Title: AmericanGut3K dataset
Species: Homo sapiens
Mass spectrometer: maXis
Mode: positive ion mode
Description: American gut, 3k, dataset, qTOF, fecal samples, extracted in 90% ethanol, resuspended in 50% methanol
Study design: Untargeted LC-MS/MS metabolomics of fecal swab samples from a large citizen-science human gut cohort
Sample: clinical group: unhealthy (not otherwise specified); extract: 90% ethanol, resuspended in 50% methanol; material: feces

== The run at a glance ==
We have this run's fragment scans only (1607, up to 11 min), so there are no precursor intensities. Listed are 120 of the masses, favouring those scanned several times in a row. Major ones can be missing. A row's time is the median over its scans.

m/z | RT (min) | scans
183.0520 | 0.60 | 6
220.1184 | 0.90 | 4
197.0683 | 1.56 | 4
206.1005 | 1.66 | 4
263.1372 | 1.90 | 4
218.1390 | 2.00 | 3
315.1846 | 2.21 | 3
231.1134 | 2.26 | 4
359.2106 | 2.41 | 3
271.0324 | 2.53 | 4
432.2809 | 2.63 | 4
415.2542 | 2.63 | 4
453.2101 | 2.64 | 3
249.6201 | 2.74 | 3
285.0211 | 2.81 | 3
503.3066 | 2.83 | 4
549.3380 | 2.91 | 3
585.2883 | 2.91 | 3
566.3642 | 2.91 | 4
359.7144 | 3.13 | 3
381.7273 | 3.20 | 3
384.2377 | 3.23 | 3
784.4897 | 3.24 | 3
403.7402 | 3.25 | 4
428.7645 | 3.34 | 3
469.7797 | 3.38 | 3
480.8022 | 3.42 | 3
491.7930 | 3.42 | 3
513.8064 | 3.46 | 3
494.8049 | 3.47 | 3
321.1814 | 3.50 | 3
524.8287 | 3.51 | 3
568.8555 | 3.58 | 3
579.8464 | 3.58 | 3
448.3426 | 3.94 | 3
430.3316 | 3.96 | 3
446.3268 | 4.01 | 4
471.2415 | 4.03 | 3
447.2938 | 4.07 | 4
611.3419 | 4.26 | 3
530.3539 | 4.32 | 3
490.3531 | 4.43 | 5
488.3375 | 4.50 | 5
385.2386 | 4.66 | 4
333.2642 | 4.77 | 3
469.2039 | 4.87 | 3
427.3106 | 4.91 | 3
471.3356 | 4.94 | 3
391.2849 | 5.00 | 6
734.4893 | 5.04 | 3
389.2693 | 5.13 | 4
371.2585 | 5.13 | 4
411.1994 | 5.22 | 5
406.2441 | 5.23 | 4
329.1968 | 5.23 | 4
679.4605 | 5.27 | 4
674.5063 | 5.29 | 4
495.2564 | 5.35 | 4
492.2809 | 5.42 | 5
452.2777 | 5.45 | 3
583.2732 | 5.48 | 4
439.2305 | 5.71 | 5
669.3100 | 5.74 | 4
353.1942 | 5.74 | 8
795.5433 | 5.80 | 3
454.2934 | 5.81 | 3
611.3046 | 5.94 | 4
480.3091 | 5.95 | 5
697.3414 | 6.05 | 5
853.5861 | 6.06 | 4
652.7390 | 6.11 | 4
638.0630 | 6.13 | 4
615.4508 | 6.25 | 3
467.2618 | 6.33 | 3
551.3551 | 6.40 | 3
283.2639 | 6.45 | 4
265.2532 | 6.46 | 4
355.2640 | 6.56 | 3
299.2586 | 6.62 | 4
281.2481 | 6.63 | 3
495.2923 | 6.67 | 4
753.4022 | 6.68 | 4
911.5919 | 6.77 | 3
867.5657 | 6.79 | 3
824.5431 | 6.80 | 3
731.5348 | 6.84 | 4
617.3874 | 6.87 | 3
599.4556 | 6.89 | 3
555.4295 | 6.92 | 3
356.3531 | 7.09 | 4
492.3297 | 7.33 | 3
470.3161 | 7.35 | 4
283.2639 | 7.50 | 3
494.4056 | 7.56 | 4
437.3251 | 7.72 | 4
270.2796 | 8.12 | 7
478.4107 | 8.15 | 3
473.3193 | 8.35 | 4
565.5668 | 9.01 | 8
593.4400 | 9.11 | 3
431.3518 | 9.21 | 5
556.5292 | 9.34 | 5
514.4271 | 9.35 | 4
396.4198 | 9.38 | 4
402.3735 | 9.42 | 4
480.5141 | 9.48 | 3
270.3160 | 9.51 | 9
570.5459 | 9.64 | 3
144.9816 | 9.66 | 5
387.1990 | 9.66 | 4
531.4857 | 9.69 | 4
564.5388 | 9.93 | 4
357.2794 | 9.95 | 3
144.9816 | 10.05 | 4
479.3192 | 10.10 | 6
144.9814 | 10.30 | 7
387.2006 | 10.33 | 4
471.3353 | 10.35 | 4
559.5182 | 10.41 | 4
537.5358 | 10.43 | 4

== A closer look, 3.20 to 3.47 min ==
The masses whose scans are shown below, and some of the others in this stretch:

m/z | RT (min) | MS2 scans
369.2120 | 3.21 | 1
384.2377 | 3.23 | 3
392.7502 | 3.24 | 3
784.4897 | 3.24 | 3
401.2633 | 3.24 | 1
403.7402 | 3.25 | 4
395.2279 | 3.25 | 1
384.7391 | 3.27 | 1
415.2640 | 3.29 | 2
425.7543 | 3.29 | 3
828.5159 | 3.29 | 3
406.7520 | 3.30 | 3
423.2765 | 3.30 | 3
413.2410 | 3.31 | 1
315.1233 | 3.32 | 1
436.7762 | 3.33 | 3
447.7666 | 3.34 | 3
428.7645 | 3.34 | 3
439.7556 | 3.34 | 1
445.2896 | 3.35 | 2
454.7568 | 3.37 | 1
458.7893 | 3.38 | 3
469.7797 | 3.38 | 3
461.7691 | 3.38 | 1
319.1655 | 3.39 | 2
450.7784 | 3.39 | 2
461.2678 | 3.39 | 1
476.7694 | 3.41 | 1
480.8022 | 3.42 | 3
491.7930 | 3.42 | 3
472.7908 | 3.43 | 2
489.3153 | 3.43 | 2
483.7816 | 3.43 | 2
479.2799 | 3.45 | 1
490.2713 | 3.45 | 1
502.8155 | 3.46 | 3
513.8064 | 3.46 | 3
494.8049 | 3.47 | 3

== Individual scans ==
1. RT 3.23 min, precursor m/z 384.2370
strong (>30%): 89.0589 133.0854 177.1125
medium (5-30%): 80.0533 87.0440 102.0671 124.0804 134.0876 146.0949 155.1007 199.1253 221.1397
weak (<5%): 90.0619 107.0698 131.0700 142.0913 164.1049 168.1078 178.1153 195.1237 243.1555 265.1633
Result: Tentative composition C20H34NO6+. This scan alone may not settle the call. (p = 0.86).
Peak assignments: 265.1633 C12H25O6+; 177.1125 C8H17O4+; 133.0854 C6H13O3+; 89.0589 C4H9O2+; 87.0440 C4H7O2+

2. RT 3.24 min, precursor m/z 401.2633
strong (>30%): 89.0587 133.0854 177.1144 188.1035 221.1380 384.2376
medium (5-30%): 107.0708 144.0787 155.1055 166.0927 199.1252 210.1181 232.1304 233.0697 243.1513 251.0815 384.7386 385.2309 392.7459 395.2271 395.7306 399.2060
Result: Tentative composition C20H37N2O6+. This scan alone may not settle the call. (p = 0.71).
Peak assignments: 385.2309 C19H33N2O6+; 384.2376 C20H34NO6+; 221.1380 C10H21O5+; 177.1144 C11H15NO+•; 155.1055 C9H15O2+; 133.0854 C6H13O3+; 107.0708 C4H11O3+; 89.0587 C4H9O2+

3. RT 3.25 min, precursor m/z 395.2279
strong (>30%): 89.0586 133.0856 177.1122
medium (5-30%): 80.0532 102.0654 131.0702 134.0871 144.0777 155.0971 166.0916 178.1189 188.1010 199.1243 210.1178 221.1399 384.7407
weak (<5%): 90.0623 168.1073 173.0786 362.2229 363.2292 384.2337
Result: Fragments with one fitting formula: 102.0654 C3H8N3O+, 89.0586 C4H9O2+. Often a marker: 89.0586 (polyethylene glycol unit); isomers are possible.

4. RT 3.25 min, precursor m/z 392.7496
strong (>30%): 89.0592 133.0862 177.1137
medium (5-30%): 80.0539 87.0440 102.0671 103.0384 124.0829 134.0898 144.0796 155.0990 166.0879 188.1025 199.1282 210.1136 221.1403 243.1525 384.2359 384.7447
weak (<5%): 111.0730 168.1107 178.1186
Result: Fragments with one fitting formula: 133.0862 C6H13O3+, 103.0384 C4H7O3+, 89.0592 C4H9O2+, 87.0440 C4H7O2+. Often a marker: 133.0862 (polyethylene glycol unit), 89.0592 (polyethylene glycol unit); isomers are possible.

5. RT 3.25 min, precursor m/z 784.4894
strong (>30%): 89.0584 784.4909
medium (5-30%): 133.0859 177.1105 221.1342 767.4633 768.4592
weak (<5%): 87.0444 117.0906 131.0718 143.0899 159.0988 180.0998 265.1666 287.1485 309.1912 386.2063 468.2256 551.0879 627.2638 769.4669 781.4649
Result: The ion is C34H74NO18+.

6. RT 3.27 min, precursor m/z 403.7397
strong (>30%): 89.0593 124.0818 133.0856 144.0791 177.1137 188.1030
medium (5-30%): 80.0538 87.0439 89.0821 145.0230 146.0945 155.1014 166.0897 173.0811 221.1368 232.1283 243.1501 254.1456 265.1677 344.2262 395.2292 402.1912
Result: Fragments with one fitting formula: 89.0593 C4H9O2+, 87.0439 C4H7O2+. Often a marker: 89.0593 (polyethylene glycol unit); isomers are possible.

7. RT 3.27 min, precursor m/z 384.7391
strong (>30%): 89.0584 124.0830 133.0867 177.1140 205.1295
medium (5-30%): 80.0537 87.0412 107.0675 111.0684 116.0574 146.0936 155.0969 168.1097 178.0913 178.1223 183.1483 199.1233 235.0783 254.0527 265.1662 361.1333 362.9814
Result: Unknown.

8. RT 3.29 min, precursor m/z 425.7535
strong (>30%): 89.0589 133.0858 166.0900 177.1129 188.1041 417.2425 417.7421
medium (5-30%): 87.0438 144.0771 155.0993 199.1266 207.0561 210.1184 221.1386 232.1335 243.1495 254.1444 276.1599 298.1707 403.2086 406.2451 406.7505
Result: Fragments with one fitting formula: 89.0589 C4H9O2+, 87.0438 C4H7O2+. Often a marker: 89.0589 (polyethylene glycol unit); isomers are possible.

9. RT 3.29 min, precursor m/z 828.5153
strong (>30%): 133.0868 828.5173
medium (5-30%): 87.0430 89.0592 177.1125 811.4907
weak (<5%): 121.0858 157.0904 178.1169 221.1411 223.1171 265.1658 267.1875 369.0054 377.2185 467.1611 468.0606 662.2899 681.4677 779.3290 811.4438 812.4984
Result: Tentative composition C36H78NO19+. (p = 0.84). Likely class: Organooxygen compounds.
Peak assignments: 828.5173 C36H78NO19+ precursor; 811.4907 C36H75O19+; 223.1171 C9H19O6+; 177.1125 C8H17O4+; 121.0858 C5H13O3+; 89.0592 C4H9O2+; 87.0430 C4H7O2+

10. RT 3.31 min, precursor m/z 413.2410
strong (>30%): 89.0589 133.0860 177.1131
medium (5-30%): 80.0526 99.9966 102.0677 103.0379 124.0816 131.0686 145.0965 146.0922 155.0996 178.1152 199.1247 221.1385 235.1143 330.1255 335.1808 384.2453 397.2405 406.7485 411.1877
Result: Reads as magnesium adduct ion (MgC15H39N3O6S+). (p = 0.61)

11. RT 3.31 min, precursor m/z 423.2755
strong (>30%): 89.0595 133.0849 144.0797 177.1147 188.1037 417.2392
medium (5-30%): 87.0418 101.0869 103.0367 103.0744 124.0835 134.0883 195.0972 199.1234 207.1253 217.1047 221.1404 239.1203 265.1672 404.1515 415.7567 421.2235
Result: Fragments with one fitting formula: 144.0797 C10H10N+, 89.0595 C4H9O2+. Often a marker: 89.0595 (polyethylene glycol unit); isomers are possible.

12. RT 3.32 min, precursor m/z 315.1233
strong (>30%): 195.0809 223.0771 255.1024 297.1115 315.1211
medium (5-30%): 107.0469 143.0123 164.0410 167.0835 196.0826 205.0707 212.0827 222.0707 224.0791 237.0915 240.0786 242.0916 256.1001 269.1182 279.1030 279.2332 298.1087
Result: Ion C18H19O5+, likely [M+H]+ of C18H18O5; structure open. This scan alone may not settle the call. (p = 0.75).
Peak assignments: 315.1211 C18H19O5+ precursor; 297.1115 C18H17O4+; 269.1182 C17H17O3+; 255.1024 C16H15O3+; 240.0786 C15H12O3+•; 237.0915 C16H13O2+; 195.0809 C14H11O+

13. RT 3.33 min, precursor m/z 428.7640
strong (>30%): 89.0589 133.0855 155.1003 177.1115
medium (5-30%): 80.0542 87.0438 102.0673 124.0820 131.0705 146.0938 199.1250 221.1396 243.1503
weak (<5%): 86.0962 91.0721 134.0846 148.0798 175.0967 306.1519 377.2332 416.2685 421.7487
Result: Fragments with one fitting formula: 131.0705 C6H11O3+, 89.0589 C4H9O2+, 87.0438 C4H7O2+. Often a marker: 89.0589 (polyethylene glycol unit); isomers are possible.

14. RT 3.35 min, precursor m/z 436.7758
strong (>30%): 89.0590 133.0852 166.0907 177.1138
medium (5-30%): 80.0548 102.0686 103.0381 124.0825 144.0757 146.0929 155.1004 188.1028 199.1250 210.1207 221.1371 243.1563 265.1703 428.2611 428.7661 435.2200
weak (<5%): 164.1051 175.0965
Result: Fragments with one fitting formula: 144.0757 C5H10N3O2+, 103.0381 C4H7O3+, 89.0590 C4H9O2+. Often a marker: 89.0590 (polyethylene glycol unit); isomers are possible.

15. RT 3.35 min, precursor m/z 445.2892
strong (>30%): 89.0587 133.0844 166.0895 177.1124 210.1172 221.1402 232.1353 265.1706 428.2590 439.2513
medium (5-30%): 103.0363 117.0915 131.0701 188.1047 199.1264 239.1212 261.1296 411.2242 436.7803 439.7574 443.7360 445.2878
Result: Fragments with one fitting formula: 117.0915 C6H13O2+, 89.0587 C4H9O2+. Often a marker: 89.0587 (polyethylene glycol unit); isomers are possible.

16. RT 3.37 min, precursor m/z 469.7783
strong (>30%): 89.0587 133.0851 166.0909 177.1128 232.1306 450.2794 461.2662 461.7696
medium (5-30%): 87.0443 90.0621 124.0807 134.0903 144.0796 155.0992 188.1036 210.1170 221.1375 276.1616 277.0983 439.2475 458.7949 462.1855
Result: Fragments with one fitting formula: 89.0587 C4H9O2+, 87.0443 C4H7O2+. Often a marker: 89.0587 (polyethylene glycol unit); isomers are possible.

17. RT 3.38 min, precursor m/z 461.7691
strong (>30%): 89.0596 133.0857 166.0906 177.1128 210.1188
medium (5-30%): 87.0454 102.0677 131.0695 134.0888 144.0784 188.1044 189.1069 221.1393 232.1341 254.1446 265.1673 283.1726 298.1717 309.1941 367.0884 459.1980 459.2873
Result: Fragments with one fitting formula: 89.0596 C4H9O2+. Often a marker: 89.0596 (polyethylene glycol unit); isomers are possible.

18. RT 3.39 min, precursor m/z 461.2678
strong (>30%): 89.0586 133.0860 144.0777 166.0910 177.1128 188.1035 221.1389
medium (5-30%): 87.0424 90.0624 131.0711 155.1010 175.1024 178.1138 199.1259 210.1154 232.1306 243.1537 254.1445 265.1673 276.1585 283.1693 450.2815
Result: Fragments with one fitting formula: 133.0860 C6H13O3+, 89.0586 C4H9O2+. Often a marker: 133.0860 (polyethylene glycol unit), 89.0586 (polyethylene glycol unit); isomers are possible.

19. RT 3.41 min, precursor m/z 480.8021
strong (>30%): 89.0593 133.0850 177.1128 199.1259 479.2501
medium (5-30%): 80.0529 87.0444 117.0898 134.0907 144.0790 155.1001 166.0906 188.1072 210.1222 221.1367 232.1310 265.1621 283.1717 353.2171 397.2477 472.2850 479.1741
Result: Fragments with one fitting formula: 89.0593 C4H9O2+, 87.0444 C4H7O2+. Often a marker: 89.0593 (polyethylene glycol unit); isomers are possible.

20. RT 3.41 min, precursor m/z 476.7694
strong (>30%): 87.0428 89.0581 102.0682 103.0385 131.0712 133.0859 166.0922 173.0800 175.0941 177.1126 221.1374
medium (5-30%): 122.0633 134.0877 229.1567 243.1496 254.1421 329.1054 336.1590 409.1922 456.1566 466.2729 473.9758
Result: Fragments with one fitting formula: 103.0385 C4H7O3+.

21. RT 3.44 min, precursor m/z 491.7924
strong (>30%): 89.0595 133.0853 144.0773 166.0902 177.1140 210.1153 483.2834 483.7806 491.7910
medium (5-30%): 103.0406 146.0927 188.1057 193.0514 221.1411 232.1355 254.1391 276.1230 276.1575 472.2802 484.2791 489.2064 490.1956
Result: Fragments with one fitting formula: 89.0595 C4H9O2+. Often a marker: 89.0595 (polyethylene glycol unit); isomers are possible.

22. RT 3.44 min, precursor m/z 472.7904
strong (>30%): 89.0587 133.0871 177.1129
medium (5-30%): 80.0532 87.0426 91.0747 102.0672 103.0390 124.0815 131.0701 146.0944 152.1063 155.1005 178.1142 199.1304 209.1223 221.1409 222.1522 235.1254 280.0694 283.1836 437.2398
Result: Fragments with one fitting formula: 103.0390 C4H7O3+, 91.0747 C4H11O2+, 89.0587 C4H9O2+. Often a marker: 89.0587 (polyethylene glycol unit); isomers are possible.

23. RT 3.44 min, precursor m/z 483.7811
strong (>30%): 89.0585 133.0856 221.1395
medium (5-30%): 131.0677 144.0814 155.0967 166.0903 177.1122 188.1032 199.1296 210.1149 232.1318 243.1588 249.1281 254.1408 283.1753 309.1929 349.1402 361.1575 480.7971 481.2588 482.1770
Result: Fragments with one fitting formula: 144.0814 C10H10N+, 89.0585 C4H9O2+. Often a marker: 89.0585 (polyethylene glycol unit); isomers are possible.

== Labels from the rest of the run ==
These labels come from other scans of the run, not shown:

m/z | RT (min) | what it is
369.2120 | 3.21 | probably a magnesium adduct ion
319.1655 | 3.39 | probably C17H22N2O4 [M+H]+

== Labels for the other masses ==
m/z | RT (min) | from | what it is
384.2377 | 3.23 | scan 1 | tentatively C20H34NO6+
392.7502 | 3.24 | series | probably a PEG-type polymer or detergent, one of a series 44.026 Da apart in neutral mass
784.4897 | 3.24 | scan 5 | probably C34H74NO18+
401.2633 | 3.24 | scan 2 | tentatively C20H37N2O6+
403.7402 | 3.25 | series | probably a PEG-type polymer or detergent, one of a series 44.026 Da apart in neutral mass
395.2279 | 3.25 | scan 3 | unlabelled
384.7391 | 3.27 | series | probably a PEG-type polymer or detergent, one of a series 44.026 Da apart in neutral mass
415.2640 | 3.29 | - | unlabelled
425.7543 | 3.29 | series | probably a PEG-type polymer or detergent, one of a series 44.026 Da apart in neutral mass
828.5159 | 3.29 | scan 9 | tentatively C36H78NO19+
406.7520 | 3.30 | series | probably a PEG-type polymer or detergent, one of a series 44.026 Da apart in neutral mass
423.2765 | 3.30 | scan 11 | unlabelled
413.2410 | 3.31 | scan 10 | probably a magnesium adduct ion
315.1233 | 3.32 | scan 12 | probably C18H18O5 [M+H]+
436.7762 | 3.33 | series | probably a PEG-type polymer or detergent, one of a series 44.026 Da apart in neutral mass
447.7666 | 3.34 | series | probably a PEG-type polymer or detergent, one of a series 44.026 Da apart in neutral mass
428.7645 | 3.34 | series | probably a PEG-type polymer or detergent, one of a series 44.026 Da apart in neutral mass
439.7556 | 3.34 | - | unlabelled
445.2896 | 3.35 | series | probably a PEG-type polymer or detergent, one of a series 44.026 Da apart in neutral mass
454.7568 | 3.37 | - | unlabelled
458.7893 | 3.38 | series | probably a PEG-type polymer or detergent, one of a series 44.026 Da apart in neutral mass
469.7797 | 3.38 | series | probably a PEG-type polymer or detergent, one of a series 44.026 Da apart in neutral mass
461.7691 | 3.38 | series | probably a PEG-type polymer or detergent, one of a series 44.026 Da apart in neutral mass
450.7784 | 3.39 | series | probably a PEG-type polymer or detergent, one of a series 44.026 Da apart in neutral mass
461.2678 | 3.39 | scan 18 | unlabelled
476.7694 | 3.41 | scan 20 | unlabelled
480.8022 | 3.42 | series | probably a PEG-type polymer or detergent, one of a series 44.026 Da apart in neutral mass
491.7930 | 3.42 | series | probably a PEG-type polymer or detergent, one of a series 44.026 Da apart in neutral mass
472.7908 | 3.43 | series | probably a PEG-type polymer or detergent, one of a series 44.026 Da apart in neutral mass
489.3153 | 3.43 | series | probably a PEG-type polymer or detergent, one of a series 44.026 Da apart in neutral mass
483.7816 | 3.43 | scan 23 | unlabelled
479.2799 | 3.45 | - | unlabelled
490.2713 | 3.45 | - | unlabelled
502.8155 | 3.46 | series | probably a PEG-type polymer or detergent, one of a series 44.026 Da apart in neutral mass
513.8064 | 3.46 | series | probably a PEG-type polymer or detergent, one of a series 44.026 Da apart in neutral mass
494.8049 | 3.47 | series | probably a PEG-type polymer or detergent, one of a series 44.026 Da apart in neutral mass